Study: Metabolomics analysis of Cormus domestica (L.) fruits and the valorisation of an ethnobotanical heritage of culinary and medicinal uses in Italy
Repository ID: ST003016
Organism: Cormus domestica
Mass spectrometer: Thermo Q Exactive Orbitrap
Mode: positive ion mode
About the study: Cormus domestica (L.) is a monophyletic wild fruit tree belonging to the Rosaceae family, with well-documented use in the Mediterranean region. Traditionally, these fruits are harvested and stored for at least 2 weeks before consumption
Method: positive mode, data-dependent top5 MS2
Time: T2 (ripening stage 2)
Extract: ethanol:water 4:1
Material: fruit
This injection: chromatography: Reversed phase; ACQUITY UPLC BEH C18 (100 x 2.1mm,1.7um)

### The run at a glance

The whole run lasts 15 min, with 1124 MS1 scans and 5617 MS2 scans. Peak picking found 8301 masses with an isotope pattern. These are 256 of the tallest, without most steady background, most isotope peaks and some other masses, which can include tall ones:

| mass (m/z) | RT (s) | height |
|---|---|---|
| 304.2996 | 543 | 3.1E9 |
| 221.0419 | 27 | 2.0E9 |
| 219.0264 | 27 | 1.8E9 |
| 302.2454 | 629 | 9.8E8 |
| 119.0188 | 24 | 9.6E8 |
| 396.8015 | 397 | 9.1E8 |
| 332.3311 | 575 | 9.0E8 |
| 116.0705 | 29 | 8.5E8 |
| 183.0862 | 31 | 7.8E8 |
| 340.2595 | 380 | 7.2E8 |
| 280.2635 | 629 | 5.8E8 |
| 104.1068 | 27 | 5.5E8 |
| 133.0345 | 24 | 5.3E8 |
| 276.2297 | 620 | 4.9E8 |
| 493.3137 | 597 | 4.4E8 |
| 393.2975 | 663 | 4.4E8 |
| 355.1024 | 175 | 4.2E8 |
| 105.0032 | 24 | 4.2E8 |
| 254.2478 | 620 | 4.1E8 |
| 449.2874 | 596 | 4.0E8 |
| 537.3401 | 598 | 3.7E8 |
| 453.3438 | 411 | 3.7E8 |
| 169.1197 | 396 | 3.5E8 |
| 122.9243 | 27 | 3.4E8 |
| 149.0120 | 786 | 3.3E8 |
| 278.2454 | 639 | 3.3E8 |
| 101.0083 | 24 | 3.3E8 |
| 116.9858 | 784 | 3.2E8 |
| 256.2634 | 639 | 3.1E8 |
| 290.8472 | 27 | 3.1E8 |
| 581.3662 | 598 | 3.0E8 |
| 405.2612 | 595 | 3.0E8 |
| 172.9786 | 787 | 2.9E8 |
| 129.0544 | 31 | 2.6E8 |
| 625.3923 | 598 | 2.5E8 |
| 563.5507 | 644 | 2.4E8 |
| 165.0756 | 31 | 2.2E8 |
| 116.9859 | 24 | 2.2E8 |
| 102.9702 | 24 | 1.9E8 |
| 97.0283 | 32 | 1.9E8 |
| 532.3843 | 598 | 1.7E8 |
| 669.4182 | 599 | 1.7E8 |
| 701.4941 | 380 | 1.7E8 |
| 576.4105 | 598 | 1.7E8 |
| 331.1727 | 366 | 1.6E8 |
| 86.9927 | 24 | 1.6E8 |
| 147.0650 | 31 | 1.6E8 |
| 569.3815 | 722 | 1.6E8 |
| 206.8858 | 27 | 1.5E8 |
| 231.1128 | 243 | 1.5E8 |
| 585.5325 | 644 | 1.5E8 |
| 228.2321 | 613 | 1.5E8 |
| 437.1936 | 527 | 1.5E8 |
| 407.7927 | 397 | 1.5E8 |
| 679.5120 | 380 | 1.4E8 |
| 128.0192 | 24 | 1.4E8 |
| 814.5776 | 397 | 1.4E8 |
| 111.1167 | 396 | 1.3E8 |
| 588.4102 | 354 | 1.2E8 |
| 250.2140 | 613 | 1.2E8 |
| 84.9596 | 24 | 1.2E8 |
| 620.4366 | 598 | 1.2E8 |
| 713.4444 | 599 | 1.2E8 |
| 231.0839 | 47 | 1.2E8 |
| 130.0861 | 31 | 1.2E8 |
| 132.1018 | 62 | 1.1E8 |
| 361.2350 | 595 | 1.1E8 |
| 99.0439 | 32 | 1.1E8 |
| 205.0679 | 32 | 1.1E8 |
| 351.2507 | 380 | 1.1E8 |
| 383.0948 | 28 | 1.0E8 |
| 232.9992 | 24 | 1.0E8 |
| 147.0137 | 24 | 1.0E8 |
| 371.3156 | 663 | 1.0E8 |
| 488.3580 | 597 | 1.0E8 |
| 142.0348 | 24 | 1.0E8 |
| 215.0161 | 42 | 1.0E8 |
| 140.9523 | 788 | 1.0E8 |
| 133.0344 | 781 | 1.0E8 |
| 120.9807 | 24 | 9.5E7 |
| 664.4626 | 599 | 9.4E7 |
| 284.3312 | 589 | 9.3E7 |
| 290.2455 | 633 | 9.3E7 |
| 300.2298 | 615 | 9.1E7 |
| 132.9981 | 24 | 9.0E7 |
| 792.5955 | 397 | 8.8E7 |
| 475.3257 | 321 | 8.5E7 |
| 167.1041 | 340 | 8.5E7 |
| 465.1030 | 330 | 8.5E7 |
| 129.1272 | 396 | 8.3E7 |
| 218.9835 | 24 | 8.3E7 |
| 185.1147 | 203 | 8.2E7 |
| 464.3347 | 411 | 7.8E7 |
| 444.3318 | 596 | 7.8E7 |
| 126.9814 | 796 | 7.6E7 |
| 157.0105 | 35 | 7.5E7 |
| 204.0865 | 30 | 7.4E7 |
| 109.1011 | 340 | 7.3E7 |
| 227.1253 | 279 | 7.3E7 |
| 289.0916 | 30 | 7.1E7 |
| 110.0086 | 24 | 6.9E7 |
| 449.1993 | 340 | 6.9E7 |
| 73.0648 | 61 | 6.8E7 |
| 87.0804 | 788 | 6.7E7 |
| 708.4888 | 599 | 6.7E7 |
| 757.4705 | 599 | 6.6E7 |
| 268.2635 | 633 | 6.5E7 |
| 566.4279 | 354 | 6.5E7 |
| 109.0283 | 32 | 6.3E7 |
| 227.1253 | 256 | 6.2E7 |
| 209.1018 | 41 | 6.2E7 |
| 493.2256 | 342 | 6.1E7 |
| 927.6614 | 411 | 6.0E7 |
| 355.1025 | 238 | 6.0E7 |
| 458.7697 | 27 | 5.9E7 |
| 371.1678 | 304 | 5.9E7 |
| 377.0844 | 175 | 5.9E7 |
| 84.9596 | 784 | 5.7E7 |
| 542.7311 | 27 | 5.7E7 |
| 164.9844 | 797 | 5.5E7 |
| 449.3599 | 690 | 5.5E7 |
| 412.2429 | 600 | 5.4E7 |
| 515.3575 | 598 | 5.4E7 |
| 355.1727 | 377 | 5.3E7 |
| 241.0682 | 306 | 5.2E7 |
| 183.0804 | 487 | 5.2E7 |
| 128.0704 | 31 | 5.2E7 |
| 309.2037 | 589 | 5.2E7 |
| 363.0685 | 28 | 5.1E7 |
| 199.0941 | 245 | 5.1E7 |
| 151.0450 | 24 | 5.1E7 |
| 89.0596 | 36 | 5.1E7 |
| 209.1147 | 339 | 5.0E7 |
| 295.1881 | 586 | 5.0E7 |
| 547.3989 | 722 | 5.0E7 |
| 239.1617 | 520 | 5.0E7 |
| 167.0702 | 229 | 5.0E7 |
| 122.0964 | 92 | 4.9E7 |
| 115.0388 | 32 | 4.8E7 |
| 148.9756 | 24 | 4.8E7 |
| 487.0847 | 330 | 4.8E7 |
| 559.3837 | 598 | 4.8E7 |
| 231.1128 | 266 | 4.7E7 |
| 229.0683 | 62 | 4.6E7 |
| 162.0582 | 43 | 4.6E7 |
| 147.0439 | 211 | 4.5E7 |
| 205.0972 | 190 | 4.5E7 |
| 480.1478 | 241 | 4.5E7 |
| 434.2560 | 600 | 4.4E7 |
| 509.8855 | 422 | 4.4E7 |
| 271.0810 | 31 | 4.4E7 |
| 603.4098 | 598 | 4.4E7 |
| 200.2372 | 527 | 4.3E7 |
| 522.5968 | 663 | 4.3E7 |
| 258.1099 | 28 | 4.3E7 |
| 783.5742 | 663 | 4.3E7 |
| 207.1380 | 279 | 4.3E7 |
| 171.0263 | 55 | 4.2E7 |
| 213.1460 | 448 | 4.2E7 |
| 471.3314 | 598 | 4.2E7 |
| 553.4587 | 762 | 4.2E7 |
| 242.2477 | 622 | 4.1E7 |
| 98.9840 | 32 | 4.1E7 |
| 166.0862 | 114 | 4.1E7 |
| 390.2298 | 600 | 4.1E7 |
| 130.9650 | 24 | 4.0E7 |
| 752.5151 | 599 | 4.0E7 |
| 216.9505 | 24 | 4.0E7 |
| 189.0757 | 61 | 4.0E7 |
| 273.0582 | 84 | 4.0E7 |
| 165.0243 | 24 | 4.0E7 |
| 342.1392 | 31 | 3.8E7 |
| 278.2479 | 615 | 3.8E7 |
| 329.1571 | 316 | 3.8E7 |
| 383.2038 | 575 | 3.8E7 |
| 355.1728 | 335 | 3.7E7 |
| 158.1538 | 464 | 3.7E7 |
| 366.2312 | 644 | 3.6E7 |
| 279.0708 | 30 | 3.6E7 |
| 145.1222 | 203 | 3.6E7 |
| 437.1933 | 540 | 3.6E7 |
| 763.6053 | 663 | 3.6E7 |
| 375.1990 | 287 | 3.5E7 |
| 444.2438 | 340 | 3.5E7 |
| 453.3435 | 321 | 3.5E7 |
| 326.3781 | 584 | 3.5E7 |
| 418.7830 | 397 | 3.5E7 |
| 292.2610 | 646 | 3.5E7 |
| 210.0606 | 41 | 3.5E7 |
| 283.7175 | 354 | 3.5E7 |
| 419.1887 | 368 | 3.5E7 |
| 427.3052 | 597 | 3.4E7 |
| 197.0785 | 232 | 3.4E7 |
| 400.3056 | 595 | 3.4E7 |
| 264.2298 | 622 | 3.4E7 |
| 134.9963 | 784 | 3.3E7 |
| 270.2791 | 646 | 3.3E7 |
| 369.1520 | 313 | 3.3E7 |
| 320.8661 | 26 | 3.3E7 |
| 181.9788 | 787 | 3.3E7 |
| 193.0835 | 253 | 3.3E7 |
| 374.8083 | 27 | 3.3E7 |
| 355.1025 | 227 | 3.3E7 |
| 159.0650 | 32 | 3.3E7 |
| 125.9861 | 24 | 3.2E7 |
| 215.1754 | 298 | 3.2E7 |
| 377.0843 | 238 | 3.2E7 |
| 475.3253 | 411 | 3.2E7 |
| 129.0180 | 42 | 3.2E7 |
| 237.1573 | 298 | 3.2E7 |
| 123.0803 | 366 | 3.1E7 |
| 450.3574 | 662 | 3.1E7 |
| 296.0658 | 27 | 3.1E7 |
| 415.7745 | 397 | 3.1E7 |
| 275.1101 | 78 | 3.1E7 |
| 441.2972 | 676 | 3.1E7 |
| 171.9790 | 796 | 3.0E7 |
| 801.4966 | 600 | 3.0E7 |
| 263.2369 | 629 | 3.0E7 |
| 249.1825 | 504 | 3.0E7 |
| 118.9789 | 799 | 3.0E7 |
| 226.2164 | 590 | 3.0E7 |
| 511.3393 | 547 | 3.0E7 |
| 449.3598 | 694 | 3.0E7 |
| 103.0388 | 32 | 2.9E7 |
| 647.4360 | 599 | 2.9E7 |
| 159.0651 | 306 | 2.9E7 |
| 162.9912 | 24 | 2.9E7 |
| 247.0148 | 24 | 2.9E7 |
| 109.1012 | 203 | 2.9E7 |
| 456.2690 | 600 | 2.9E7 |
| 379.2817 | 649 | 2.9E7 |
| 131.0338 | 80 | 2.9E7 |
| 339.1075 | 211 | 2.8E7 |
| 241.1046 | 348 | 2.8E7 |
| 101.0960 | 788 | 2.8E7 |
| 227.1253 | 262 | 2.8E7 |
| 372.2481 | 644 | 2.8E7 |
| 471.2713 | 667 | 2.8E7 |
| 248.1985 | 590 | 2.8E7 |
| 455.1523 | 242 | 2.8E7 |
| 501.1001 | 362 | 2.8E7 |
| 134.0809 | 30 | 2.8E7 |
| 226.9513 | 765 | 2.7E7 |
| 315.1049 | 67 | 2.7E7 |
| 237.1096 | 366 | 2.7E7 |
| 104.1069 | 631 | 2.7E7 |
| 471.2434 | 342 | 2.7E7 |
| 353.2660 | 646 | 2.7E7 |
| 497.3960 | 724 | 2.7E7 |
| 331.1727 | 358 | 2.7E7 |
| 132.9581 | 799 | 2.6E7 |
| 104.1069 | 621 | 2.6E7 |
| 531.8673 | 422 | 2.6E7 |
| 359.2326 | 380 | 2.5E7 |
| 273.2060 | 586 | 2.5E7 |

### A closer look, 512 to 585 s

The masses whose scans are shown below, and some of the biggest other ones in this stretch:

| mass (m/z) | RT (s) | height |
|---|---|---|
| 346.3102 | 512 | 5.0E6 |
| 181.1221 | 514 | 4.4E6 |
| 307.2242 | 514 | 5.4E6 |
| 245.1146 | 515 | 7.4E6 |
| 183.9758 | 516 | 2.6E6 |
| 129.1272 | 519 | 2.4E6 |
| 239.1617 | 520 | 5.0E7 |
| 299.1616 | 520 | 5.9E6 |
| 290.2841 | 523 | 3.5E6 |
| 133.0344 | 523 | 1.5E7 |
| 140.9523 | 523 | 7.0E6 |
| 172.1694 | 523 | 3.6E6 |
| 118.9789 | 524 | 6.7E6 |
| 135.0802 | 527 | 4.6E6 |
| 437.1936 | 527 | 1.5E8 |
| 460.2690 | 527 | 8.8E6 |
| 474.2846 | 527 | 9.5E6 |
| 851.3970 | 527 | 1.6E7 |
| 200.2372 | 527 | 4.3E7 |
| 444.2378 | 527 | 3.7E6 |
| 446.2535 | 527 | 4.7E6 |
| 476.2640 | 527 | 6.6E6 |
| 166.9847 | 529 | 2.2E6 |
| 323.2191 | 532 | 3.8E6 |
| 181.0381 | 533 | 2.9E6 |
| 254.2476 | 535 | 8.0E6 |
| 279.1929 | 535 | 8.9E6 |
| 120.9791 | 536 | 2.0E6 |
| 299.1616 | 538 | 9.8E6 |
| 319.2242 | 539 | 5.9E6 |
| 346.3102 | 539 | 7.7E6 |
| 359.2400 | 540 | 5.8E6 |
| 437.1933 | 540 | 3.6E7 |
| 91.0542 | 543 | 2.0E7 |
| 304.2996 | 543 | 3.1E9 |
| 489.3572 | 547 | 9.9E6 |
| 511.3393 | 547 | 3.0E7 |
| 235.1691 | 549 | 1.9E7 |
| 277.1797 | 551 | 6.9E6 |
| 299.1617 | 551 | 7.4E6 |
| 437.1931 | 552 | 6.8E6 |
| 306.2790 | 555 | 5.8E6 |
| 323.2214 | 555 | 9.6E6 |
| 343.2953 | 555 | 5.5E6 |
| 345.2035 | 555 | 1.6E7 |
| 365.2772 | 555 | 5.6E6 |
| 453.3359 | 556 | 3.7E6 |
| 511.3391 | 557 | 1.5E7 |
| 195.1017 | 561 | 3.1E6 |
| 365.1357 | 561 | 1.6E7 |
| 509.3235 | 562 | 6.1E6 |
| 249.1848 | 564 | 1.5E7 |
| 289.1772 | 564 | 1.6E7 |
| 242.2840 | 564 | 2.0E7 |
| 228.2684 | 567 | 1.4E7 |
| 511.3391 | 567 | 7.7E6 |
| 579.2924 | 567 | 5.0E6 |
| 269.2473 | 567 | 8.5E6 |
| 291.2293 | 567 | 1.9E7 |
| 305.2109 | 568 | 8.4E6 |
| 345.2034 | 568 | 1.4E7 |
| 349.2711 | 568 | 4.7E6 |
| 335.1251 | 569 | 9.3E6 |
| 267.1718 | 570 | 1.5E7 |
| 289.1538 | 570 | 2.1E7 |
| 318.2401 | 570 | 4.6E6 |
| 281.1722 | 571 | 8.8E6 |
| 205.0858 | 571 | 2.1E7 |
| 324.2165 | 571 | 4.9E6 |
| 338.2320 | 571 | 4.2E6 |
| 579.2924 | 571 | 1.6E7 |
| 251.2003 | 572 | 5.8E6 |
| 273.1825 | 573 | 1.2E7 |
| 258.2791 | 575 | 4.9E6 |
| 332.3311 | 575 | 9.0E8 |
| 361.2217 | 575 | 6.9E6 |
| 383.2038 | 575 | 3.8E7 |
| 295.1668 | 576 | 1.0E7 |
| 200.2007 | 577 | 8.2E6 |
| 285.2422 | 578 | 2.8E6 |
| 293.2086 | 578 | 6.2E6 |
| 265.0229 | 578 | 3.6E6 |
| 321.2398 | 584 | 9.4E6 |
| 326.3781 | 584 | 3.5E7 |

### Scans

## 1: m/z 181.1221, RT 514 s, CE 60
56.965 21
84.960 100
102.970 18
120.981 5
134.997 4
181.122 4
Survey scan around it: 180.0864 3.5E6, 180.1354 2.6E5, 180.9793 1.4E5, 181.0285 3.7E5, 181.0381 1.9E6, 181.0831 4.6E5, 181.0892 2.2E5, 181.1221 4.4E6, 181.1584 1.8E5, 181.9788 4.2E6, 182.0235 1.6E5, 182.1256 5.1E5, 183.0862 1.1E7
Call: Tentative composition C11H17O2+. This spectrum alone may not be enough to confirm it. Some main peaks are unassigned, so the spectrum may be mixed.

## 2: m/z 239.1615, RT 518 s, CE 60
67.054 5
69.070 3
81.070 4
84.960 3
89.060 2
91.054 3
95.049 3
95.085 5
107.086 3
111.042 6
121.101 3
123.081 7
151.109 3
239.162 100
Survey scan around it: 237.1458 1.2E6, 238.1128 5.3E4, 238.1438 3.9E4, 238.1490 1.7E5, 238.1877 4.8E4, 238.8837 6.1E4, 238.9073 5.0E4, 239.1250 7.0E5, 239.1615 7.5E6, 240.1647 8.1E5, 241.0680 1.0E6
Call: Ion C12H24NaO3+, likely [M+Na]+ of C12H24O3; structure open. Estimated probability 0.77.
Peak formulas, by exact mass:
- m/z 67.054 C5H7+
- m/z 69.070 C5H9+ loss of C7H15NaO3
- m/z 81.070 C6H9+
- m/z 91.054 C7H7+
- m/z 95.049 C6H7O+
- m/z 95.085 C7H11+
- m/z 107.086 C8H11+
- m/z 111.042 C4H8NaO2+ loss of C8H16O
- m/z 121.101 C9H13+
- m/z 123.081 C8H11O+
- m/z 151.109 C8H16NaO+ loss of C4H8O2
- m/z 239.162 C12H24NaO3+ precursor

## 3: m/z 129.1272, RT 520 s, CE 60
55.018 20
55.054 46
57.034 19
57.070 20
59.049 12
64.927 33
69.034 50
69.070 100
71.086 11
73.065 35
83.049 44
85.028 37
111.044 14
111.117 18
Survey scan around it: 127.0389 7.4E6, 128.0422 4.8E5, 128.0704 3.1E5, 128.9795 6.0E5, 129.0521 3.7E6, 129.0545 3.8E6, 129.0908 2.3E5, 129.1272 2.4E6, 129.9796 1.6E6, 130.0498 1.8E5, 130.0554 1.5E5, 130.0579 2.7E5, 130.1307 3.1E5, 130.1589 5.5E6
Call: Ion C8H17O+, likely [M+H]+ of C8H16O; structure open. Estimated probability 0.87. The spectrum may be mixed.
Peak formulas, by exact mass:
- m/z 55.054 C4H7+ loss of C4H10O
- m/z 57.034 C3H5O+ loss of C5H12
- m/z 57.070 C4H9+ loss of C4H8O
- m/z 59.049 C3H7O+ loss of C5H10
- m/z 69.070 C5H9+ loss of C3H8O
- m/z 71.086 C5H11+ loss of C3H6O
- m/z 73.065 C4H9O+ loss of C4H8
- m/z 111.117 C8H15+ loss of H2O

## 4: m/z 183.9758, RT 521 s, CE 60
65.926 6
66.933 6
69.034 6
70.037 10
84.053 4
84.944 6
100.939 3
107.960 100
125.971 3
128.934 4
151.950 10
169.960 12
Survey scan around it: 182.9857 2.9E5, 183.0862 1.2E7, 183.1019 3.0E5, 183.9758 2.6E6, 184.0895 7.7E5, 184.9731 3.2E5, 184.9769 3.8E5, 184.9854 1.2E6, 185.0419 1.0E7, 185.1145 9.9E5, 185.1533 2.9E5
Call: Reads as inorganic or metal-containing ion. Estimated probability 0.80.

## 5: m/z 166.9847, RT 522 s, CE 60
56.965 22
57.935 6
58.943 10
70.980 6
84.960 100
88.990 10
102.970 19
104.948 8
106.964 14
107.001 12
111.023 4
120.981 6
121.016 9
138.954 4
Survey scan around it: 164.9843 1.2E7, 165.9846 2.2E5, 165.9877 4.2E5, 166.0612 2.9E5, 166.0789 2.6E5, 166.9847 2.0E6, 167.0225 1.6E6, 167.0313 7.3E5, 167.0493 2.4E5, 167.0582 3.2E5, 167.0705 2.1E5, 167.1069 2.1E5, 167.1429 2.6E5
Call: Reads as inorganic or metal-containing ion. Estimated probability 0.80. The spectrum may be mixed.

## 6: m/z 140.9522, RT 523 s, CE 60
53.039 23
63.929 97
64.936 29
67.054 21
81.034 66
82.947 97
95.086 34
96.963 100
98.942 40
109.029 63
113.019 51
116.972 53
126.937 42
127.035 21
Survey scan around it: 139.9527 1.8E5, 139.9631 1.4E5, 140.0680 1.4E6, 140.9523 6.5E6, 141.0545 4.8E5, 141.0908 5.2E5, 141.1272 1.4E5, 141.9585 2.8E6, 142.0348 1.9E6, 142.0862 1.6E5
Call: Mass differences fit C2H2O to 98.942, CO2 to 96.963. No confident formula. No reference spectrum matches.

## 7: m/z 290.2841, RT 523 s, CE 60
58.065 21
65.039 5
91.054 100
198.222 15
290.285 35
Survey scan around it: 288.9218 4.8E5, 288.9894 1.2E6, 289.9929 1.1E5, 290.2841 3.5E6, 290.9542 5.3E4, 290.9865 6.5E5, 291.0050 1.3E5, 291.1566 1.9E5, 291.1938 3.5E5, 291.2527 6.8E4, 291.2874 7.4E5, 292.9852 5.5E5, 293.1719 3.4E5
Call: [M]+ of C20H36N; probably benzyl-dimethyl-undecylazanium, CCCCCCCCCCC[N+](C)(C)Cc1ccccc1 or a near isomer. Estimated probability 0.75. Class: Benzene and substituted derivatives.
Peak formulas, by exact mass:
- m/z 58.065 C3H8N+
- m/z 65.039 C5H5+
- m/z 91.054 C7H7+ loss of C13H29N
- m/z 198.222 C13H28N+ loss of C7H8
- m/z 290.285 C20H36N+ precursor

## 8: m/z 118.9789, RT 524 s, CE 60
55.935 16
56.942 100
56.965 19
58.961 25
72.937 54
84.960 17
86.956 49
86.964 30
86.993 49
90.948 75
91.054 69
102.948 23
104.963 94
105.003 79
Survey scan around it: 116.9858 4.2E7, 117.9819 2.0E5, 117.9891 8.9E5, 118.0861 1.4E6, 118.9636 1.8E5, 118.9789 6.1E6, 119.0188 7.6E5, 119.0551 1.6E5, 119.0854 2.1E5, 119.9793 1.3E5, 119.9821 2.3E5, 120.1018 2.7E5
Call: Mass differences fit C2H4 to 90.948, C2H6O to 72.937. No confident formula. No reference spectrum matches.

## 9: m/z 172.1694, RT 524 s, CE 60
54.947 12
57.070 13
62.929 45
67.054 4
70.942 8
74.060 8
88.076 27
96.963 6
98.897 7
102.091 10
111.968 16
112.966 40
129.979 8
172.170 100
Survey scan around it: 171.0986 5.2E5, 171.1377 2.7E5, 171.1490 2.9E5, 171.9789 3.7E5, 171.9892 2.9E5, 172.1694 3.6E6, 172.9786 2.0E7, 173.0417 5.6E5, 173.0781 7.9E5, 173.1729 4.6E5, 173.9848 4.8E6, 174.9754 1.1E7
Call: Ion C10H22NO+, likely [M+H]+ of C10H21NO; structure open.

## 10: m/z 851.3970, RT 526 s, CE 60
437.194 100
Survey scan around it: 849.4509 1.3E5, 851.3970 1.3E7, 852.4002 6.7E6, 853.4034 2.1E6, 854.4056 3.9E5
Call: Tentatively Dimethyldibenzylidene sorbitol, Cc1ccc(C2OC3COC(c4ccc(C)c(C)c4)OC3C(C(O)CO)O2)cc1C or a related isomer (C24H30O6, [2M+Na]+). This ion alone may not settle the call. Estimated probability 0.66.
Peak formulas, by exact mass:
- m/z 437.194 C24H30NaO6+

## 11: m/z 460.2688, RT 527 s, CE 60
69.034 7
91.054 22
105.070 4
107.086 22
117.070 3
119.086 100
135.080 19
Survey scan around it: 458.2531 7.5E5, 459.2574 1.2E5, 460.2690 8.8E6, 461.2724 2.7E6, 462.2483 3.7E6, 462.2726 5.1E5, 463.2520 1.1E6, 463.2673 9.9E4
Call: Candidate ion formulas, none certain: C26H38NO6+ 0.90. If C26H38NO6+: fragments: 135.080 C9H11O+, 119.086 C9H11+, 107.086 C8H11+, 91.054 C7H7+, 69.034 C4H5O+. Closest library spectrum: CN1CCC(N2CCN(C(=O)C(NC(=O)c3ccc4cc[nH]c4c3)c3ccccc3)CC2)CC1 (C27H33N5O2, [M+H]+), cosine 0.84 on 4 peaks; too weak to name it.

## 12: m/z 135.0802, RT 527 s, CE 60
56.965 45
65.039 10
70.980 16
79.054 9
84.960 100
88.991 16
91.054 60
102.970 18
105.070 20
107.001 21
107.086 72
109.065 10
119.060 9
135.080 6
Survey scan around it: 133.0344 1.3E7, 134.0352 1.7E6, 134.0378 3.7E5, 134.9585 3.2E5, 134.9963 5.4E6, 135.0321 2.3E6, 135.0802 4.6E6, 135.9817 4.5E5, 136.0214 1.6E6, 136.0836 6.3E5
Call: The ion is C9H11O+. Possibly formed in the source. Some main peaks are unassigned, so the spectrum may be mixed. The spectrum may be mixed.

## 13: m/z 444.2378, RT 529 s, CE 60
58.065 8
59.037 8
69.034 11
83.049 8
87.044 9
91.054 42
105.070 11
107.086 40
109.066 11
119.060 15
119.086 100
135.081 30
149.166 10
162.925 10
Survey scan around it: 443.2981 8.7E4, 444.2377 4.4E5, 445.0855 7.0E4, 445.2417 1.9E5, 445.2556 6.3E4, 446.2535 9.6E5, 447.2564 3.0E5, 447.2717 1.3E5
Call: Candidate ion formulas, none certain: C25H34NO6+ 0.82. If C25H34NO6+: peaks explained: 135.081 C9H11O+, 119.086 C9H11+, 109.066 C7H9O+, 107.086 C8H11+, 105.070 C8H9+, 91.054 C7H7+, 87.044 C4H7O2+, 83.049 C5H7O+, 69.034 C4H5O+, 58.065 C3H8N+. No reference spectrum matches.

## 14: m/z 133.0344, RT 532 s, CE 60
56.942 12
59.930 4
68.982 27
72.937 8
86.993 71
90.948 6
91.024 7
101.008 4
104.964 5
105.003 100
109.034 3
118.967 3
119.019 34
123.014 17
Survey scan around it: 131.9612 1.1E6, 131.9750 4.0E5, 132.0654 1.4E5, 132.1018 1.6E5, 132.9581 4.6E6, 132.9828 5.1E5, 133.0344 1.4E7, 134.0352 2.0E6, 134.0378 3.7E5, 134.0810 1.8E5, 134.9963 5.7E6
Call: Probably not a sample metabolite as such: magnesium adduct ion, MgC3H9O4+. Estimated probability 0.97.

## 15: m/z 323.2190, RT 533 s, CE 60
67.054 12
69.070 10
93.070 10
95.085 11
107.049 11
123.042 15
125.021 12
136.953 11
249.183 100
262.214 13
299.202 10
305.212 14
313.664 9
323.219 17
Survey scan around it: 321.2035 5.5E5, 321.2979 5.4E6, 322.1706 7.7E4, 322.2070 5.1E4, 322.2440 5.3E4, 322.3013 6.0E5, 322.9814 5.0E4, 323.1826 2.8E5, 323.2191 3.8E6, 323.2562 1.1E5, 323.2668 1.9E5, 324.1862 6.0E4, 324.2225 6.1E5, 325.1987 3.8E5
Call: Tentative composition C17H32NaO4+. This spectrum alone may not be enough to confirm it. Estimated probability 0.79.
Peak formulas, by exact mass:
- m/z 67.054 C5H7+
- m/z 69.070 C5H9+
- m/z 93.070 C7H9+
- m/z 95.085 C7H11+
- m/z 107.049 C7H7O+
- m/z 123.042 C5H8NaO2+
- m/z 125.021 C4H6NaO3+ loss of C13H26O
- m/z 249.183 C14H26NaO2+ loss of C3H6O2
- m/z 323.219 C17H32NaO4+ precursor

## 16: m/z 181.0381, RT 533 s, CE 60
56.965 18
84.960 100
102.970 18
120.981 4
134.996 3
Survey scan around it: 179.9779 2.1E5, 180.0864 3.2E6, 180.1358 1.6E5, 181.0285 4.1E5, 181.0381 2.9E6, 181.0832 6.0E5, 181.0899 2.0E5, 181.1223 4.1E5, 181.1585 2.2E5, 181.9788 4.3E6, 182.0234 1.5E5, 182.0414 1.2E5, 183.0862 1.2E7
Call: Reads as inorganic or metal-containing ion. Estimated probability 0.80.

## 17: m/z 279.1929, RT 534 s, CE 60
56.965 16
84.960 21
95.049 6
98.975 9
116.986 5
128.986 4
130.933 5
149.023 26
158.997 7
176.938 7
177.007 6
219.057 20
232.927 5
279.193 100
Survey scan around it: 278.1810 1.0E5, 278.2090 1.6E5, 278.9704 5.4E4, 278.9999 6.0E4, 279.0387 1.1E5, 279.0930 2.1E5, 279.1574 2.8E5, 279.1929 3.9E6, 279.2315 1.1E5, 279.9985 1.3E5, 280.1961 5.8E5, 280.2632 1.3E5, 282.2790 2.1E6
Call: No confident formula. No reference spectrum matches.

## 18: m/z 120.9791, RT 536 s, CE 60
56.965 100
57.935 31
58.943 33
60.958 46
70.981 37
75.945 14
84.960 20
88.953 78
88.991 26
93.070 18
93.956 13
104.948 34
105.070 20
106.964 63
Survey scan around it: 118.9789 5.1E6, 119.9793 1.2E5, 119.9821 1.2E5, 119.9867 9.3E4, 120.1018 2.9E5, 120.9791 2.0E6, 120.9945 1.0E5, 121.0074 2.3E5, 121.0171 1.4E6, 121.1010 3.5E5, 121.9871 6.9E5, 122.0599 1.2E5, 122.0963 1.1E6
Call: Reads as inorganic or metal-containing ion. Estimated probability 0.80. The spectrum may be mixed.

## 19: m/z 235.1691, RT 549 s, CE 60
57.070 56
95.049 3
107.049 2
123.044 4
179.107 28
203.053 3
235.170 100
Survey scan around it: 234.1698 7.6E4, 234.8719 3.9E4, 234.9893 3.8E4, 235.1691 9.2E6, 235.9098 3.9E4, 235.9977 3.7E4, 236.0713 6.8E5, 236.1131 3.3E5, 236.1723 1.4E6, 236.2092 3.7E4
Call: The ion is C15H23O2+. Estimated probability 1.00.
Peak formulas, by exact mass:
- m/z 57.070 C4H9+ loss of C11H14O2
- m/z 95.049 C6H7O+ loss of C9H16O
- m/z 123.044 C7H7O2+ loss of C8H16
- m/z 179.107 C11H15O2+ loss of C4H8
- m/z 235.170 C15H23O2+ precursor

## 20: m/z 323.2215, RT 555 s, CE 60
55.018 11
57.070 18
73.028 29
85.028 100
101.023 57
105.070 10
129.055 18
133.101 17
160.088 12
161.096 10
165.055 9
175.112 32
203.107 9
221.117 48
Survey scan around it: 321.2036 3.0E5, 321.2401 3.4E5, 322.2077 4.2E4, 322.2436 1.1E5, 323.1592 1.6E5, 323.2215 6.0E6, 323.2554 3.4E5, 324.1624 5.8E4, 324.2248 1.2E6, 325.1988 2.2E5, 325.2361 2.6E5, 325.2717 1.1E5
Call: Ion C19H31O4+, likely [M+H]+ of C19H30O4; structure open. Estimated probability 0.89.
Peak formulas, by exact mass:
- m/z 55.018 C3H3O+
- m/z 57.070 C4H9+
- m/z 73.028 C3H5O2+
- m/z 85.028 C4H5O2+
- m/z 101.023 C4H5O3+
- m/z 105.070 C8H9+
- m/z 129.055 C6H9O3+ loss of C13H22O
- m/z 133.101 C10H13+ loss of C9H18O4
- m/z 160.088 C11H12O+•
- m/z 161.096 C11H13O+ loss of C8H18O3
- m/z 165.055 C9H9O3+ loss of C10H22O
- m/z 175.112 C12H15O+ loss of C7H16O3
- m/z 221.117 C13H17O3+ loss of C6H14O

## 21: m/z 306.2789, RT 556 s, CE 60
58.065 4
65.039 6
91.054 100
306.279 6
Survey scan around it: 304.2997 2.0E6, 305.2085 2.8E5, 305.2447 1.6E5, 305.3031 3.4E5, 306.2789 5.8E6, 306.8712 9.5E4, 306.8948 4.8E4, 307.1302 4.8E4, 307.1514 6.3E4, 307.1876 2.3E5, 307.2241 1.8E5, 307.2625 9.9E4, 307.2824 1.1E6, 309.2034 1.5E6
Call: Ion C20H36NO+, likely [M]+ of C20H36NO; structure open. Estimated probability 0.84. Class: Benzene and substituted derivatives.
Candidates for C20H36NO [M]+, with the chance of each:
- CCCCCCCCCCCC[N+](C)(O)Cc1ccccc1 (in silico): 0.07
- C[N+](C)(CCCCCCCCCCCO)Cc1ccccc1 (in silico): 0.06
- something else: 0.87
Peak formulas, by exact mass:
- m/z 65.039 C5H5+
- m/z 91.054 C7H7+
- m/z 306.279 C20H36NO+ precursor

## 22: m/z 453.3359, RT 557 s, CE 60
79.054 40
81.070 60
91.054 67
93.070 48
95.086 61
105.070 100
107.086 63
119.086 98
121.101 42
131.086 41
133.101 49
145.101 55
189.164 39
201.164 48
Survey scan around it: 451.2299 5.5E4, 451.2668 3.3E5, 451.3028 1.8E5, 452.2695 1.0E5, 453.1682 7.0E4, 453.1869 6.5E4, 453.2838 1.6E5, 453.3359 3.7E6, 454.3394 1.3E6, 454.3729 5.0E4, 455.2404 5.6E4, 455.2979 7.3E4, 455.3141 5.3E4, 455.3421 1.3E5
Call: The ion is C30H45O3+. Estimated probability 1.00. Class: Prenol lipids.
Peak formulas, by exact mass:
- m/z 79.054 C6H7+
- m/z 81.070 C6H9+
- m/z 91.054 C7H7+
- m/z 93.070 C7H9+
- m/z 95.086 C7H11+
- m/z 105.070 C8H9+
- m/z 107.086 C8H11+
- m/z 119.086 C9H11+
- m/z 121.101 C9H13+
- m/z 131.086 C10H11+
- m/z 133.101 C10H13+
- m/z 145.101 C11H13+
- m/z 189.164 C14H21+
- m/z 201.164 C15H21+

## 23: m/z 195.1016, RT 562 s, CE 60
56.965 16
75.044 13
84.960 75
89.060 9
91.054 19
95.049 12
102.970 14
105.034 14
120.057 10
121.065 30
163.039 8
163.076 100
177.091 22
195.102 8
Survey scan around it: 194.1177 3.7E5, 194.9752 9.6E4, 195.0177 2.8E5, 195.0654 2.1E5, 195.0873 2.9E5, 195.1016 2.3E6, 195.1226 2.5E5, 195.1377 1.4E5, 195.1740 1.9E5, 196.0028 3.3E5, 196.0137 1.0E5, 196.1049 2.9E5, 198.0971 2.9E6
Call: Ion C11H15O3+, likely [M+H]+ of C11H14O3; structure open. Estimated probability 0.92.
Candidates for C11H14O3 [M+H]+, with the chance of each:
- 1-[4-(dimethoxymethyl)phenyl]ethanone, COC(OC)c1ccc(C(C)=O)cc1: 0.17
- something else: 0.83
Peak formulas, by exact mass:
- m/z 75.044 C3H7O2+ loss of C8H8O
- m/z 91.054 C7H7+ loss of C4H8O3
- m/z 95.049 C6H7O+ loss of C5H8O2
- m/z 105.034 C7H5O+ loss of C4H10O2
- m/z 121.065 C8H9O+ loss of C3H6O2
- m/z 163.076 C10H11O2+ loss of CH4O
- m/z 177.091 C11H13O2+ loss of H2O
- m/z 195.102 C11H15O3+ precursor

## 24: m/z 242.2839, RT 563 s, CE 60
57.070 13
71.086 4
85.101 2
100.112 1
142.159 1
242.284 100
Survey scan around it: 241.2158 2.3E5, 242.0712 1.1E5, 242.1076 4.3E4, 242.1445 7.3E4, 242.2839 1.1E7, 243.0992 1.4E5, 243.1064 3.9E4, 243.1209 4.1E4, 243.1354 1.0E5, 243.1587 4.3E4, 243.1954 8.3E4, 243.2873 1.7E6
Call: The ion is C16H36N+. Estimated probability 1.00. Class: Organonitrogen compounds.
Peak formulas, by exact mass:
- m/z 57.070 C4H9+ loss of C12H27N
- m/z 71.086 C5H11+ loss of C11H25N
- m/z 85.101 C6H13+ loss of C10H23N
- m/z 100.112 C6H14N+ loss of C10H22
- m/z 142.159 C9H20N+ loss of C7H16
- m/z 242.284 C16H36N+ precursor

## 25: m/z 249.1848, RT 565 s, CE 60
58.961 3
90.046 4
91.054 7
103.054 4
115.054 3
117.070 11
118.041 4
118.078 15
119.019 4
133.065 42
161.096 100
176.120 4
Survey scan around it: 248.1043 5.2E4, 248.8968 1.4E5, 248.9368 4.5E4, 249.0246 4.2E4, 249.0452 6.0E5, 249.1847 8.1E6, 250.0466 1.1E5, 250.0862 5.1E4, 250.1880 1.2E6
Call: The ion is C16H25O2+. Estimated probability 0.98. Class: Organooxygen compounds.
Peak formulas, by exact mass:
- m/z 91.054 C7H7+ loss of C9H18O2
- m/z 103.054 C8H7+ loss of C8H18O2
- m/z 117.070 C9H9+ loss of C7H16O2
- m/z 118.078 C9H10+•
- m/z 133.065 C9H9O+ loss of C7H16O
- m/z 161.096 C11H13O+ loss of C5H12O

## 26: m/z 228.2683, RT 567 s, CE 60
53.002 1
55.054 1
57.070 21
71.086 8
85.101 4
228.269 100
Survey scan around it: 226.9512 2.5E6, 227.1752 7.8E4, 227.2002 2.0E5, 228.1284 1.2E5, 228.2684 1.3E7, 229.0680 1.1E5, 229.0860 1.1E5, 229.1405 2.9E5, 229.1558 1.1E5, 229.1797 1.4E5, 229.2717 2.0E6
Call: The ion is C15H34N+. Estimated probability 1.00. Class: Organonitrogen compounds.
Peak formulas, by exact mass:
- m/z 55.054 C4H7+
- m/z 57.070 C4H9+ loss of C11H25N
- m/z 71.086 C5H11+ loss of C10H23N
- m/z 85.101 C6H13+ loss of C9H21N
- m/z 228.269 C15H34N+ precursor

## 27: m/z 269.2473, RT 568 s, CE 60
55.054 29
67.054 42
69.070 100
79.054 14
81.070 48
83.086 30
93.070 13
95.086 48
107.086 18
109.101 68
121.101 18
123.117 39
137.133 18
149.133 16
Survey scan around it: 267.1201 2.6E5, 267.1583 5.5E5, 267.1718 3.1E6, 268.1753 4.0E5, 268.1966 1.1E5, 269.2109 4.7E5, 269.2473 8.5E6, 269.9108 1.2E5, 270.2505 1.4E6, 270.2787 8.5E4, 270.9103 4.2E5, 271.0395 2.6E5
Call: The ion is C17H33O2+. Estimated probability 1.00.
Peak formulas, by exact mass:
- m/z 55.054 C4H7+
- m/z 67.054 C5H7+
- m/z 69.070 C5H9+
- m/z 79.054 C6H7+
- m/z 81.070 C6H9+ loss of C11H24O2
- m/z 83.086 C6H11+ loss of C11H22O2
- m/z 93.070 C7H9+
- m/z 95.086 C7H11+ loss of C10H22O2
- m/z 107.086 C8H11+
- m/z 109.101 C8H13+ loss of C9H20O2
- m/z 121.101 C9H13+
- m/z 123.117 C9H15+ loss of C8H18O2
- m/z 137.133 C10H17+ loss of C7H16O2

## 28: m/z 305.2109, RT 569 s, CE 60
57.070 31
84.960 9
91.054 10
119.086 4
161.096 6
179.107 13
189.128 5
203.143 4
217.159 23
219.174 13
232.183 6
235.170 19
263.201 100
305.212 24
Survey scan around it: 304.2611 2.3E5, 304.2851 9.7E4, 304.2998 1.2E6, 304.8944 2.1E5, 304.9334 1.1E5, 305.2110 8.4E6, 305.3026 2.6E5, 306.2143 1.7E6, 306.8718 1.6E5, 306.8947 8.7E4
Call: The ion is C19H29O3+. Estimated probability 0.99.
Peak formulas, by exact mass:
- m/z 57.070 C4H9+
- m/z 91.054 C7H7+
- m/z 161.096 C11H13O+ loss of C8H16O2
- m/z 179.107 C11H15O2+ loss of C8H14O
- m/z 189.128 C13H17O+ loss of C6H12O2
- m/z 203.143 C14H19O+ loss of C5H10O2
- m/z 217.159 C15H21O+ loss of C4H8O2
- m/z 219.174 C15H23O+ loss of C4H6O2
- m/z 235.170 C15H23O2+ loss of C4H6O
- m/z 263.201 C17H27O2+ loss of C2H2O
- m/z 305.212 C19H29O3+ precursor

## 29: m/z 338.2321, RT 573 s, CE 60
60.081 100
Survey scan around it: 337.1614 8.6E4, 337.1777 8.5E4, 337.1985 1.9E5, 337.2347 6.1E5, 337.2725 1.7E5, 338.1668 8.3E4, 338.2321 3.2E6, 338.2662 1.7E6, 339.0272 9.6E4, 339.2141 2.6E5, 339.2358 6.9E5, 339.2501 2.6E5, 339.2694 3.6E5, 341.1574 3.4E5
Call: The ion is C19H32NO4+. Estimated probability 0.92.
Peak formulas, by exact mass:
- m/z 60.081 C3H10N+

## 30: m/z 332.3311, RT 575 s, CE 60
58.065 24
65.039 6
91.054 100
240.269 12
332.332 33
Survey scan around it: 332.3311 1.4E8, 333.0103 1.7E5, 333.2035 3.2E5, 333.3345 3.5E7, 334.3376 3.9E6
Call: [M]+ of C23H42N: Benzyl-dimethyl-tetradecylammonium, CCCCCCCCCCCCCC[N+](C)(C)Cc1ccccc1, or an isomer much like it. Estimated probability 0.95. Class: Benzene and substituted derivatives.
Peak formulas, by exact mass:
- m/z 58.065 C3H8N+
- m/z 65.039 C5H5+
- m/z 91.054 C7H7+
- m/z 240.269 C16H34N+ loss of C7H8
- m/z 332.332 C23H42N+ precursor

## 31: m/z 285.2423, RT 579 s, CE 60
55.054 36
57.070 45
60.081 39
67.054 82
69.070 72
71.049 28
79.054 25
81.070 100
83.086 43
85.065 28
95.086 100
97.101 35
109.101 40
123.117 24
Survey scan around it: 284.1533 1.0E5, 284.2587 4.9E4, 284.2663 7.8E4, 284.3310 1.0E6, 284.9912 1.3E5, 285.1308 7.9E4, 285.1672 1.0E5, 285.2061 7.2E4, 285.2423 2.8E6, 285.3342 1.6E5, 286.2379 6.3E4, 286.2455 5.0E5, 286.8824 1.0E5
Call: The ion is C17H33O3+. Estimated probability 0.99.
Peak formulas, by exact mass:
- m/z 55.054 C4H7+
- m/z 57.070 C4H9+
- m/z 67.054 C5H7+
- m/z 69.070 C5H9+
- m/z 71.049 C4H7O+
- m/z 79.054 C6H7+
- m/z 81.070 C6H9+
- m/z 83.086 C6H11+
- m/z 85.065 C5H9O+
- m/z 95.086 C7H11+ loss of C10H22O3
- m/z 97.101 C7H13+ loss of C10H20O3
- m/z 109.101 C8H13+ loss of C9H20O3
- m/z 123.117 C9H15+ loss of C8H18O3

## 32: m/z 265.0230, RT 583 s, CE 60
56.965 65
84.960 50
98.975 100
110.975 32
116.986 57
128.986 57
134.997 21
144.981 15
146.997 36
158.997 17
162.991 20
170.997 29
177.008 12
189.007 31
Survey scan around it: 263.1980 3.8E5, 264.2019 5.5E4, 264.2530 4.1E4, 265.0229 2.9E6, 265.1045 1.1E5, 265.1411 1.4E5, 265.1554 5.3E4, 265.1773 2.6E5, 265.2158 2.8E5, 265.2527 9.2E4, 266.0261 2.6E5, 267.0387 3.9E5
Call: Probably not a sample metabolite as such: calcium adduct ion, CaC7H13O8+. Estimated probability 0.84.

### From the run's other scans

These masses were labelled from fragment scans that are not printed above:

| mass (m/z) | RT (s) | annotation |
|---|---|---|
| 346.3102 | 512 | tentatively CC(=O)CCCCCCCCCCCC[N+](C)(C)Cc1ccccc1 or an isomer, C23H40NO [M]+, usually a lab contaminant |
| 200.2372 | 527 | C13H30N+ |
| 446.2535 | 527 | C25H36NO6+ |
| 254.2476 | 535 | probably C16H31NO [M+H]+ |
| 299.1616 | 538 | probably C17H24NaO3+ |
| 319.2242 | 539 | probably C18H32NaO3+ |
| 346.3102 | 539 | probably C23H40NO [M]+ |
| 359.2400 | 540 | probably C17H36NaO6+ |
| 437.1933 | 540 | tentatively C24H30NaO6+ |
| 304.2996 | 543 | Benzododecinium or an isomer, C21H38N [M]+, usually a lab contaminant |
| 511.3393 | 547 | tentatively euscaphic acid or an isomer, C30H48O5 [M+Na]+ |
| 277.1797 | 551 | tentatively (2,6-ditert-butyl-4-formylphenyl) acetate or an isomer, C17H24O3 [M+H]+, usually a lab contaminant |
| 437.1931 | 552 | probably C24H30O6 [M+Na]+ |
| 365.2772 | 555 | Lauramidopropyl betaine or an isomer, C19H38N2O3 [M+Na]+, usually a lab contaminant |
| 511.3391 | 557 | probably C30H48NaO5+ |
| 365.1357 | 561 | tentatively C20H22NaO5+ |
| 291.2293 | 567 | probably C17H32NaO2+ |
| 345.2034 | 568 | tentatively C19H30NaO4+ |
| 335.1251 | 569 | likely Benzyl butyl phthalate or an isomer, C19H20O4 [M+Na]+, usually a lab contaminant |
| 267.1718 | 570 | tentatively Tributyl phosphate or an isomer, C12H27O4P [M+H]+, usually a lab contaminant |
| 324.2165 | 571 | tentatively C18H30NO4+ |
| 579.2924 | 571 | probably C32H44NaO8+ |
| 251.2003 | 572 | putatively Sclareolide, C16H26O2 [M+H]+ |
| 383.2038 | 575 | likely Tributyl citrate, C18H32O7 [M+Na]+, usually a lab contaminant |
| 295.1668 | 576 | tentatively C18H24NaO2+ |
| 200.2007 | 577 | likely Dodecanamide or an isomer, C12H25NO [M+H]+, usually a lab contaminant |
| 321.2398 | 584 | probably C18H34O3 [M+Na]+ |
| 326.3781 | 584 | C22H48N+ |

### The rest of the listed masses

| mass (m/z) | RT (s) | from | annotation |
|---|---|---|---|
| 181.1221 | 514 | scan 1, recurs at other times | tentatively C11H17O2+ (the spectrum may be mixed) (perhaps background, or a peak's tail) |
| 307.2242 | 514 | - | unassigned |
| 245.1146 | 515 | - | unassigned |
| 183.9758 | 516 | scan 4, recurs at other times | probably an inorganic or metal-containing ion (perhaps background, or a peak's tail) |
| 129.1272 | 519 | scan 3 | probably C8H16O [M+H]+ (the spectrum may be mixed) |
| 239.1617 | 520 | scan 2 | probably C12H24O3 [M+Na]+ |
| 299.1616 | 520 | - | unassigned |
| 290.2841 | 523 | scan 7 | likely benzyl-dimethyl-undecylazanium or an isomer, C20H36N [M]+, usually a lab contaminant |
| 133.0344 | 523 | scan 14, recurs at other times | probably a magnesium adduct ion (perhaps background, or a peak's tail) |
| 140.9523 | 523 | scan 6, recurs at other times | unassigned (perhaps background, or a peak's tail) |
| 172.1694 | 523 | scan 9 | probably C10H21NO [M+H]+ |
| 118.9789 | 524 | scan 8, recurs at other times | unassigned (perhaps background, or a peak's tail) |
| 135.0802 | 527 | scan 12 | probably C9H11O+ (the spectrum may be mixed) |
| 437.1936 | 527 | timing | probably [M+Na]+ of the molecule that gives 851.3970 (tentatively Dimethyldibenzylidene sorbitol or an isomer) |
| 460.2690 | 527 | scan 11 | unassigned |
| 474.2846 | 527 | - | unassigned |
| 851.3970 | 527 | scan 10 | tentatively Dimethyldibenzylidene sorbitol or an isomer, C24H30O6 [2M+Na]+ |
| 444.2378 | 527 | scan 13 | unassigned |
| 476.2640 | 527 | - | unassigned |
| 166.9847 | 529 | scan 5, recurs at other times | probably an inorganic or metal-containing ion (perhaps background, or a peak's tail) |
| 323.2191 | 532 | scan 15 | tentatively C17H32NaO4+ |
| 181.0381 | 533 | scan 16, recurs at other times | probably an inorganic or metal-containing ion (perhaps background, or a peak's tail) |
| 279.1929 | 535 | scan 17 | unassigned |
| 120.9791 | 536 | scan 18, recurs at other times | probably an inorganic or metal-containing ion (perhaps background, or a peak's tail) |
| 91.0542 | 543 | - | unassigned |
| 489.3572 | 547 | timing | probably [M+H]+ of the molecule that gives 511.3393 (tentatively euscaphic acid or an isomer) |
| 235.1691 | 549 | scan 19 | C15H23O2+ |
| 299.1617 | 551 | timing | probably [M+Na]+ of the molecule that gives 277.1797 (tentatively (2,6-ditert-butyl-4-formylphenyl) acetate or an isomer), usually a lab contaminant |
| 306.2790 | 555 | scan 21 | probably C20H36NO [M]+ |
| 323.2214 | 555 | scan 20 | probably C19H30O4 [M+H]+ |
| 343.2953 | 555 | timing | probably [M+H]+ of the molecule that gives 365.2772 (Lauramidopropyl betaine or an isomer), usually a lab contaminant |
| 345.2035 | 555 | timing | probably [M+Na]+ of the molecule that gives 323.2214 (C19H30O4) |
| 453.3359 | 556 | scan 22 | C30H45O3+ |
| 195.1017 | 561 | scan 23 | probably C11H14O3 [M+H]+ |
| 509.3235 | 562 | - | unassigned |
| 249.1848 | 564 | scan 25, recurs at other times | C16H25O2+ (perhaps background, or a peak's tail) |
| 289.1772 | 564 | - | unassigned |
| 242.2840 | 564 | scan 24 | C16H36N+ |
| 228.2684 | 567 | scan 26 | C15H34N+ |
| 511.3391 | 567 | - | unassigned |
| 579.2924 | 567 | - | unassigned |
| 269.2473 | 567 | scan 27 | C17H33O2+ |
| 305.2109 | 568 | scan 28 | C19H29O3+ |
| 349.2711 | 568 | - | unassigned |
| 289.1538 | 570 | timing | probably [M+Na]+ of the molecule that gives 267.1718 (tentatively Tributyl phosphate or an isomer), usually a lab contaminant |
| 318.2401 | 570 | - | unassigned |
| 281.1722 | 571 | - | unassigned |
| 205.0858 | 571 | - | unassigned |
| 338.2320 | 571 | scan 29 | C19H32NO4+ |
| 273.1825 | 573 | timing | probably [M+Na]+ of the molecule that gives 251.2003 (putatively Sclareolide) |
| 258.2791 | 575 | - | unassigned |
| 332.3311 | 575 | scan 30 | Benzyl-dimethyl-tetradecylammonium or an isomer, C23H42N [M]+, usually a lab contaminant |
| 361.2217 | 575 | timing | probably [M+H]+ of the molecule that gives 383.2038 (likely Tributyl citrate), usually a lab contaminant |
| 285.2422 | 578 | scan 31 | C17H33O3+ |
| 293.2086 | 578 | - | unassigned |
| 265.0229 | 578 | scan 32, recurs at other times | probably a calcium adduct ion (perhaps background, or a peak's tail) |

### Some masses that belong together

- At 527 s, 2 masses probably come from one molecule, tentatively Dimethyldibenzylidene sorbitol or an isomer (C24H30O6): 851.3970 [2M+Na]+ and 437.1936 [M+Na]+.
- At 547 s, 2 masses probably come from one molecule, tentatively euscaphic acid or an isomer (C30H48O5): 511.3393 [M+Na]+ and 489.3572 [M+H]+.
- At 551 s, 2 masses probably come from one molecule, tentatively (2,6-ditert-butyl-4-formylphenyl) acetate or an isomer (C17H24O3), usually a lab contaminant: 277.1797 [M+H]+ and 299.1617 [M+Na]+.
- At 555 s, 2 masses probably come from one molecule, Lauramidopropyl betaine or an isomer (C19H38N2O3), usually a lab contaminant: 365.2772 [M+Na]+ and 343.2953 [M+H]+.
- At 555 s, 2 masses probably come from one molecule, C19H30O4: 323.2214 [M+H]+ and 345.2035 [M+Na]+.
- At 570 s, 2 masses probably come from one molecule, tentatively Tributyl phosphate or an isomer (C12H27O4P), usually a lab contaminant: 267.1718 [M+H]+ and 289.1538 [M+Na]+.
- At 572 s, 2 masses probably come from one molecule, putatively Sclareolide (C16H26O2): 251.2003 [M+H]+ and 273.1825 [M+Na]+.
- At 575 s, 2 masses probably come from one molecule, likely Tributyl citrate (C18H32O7), usually a lab contaminant: 383.2038 [M+Na]+ and 361.2217 [M+H]+.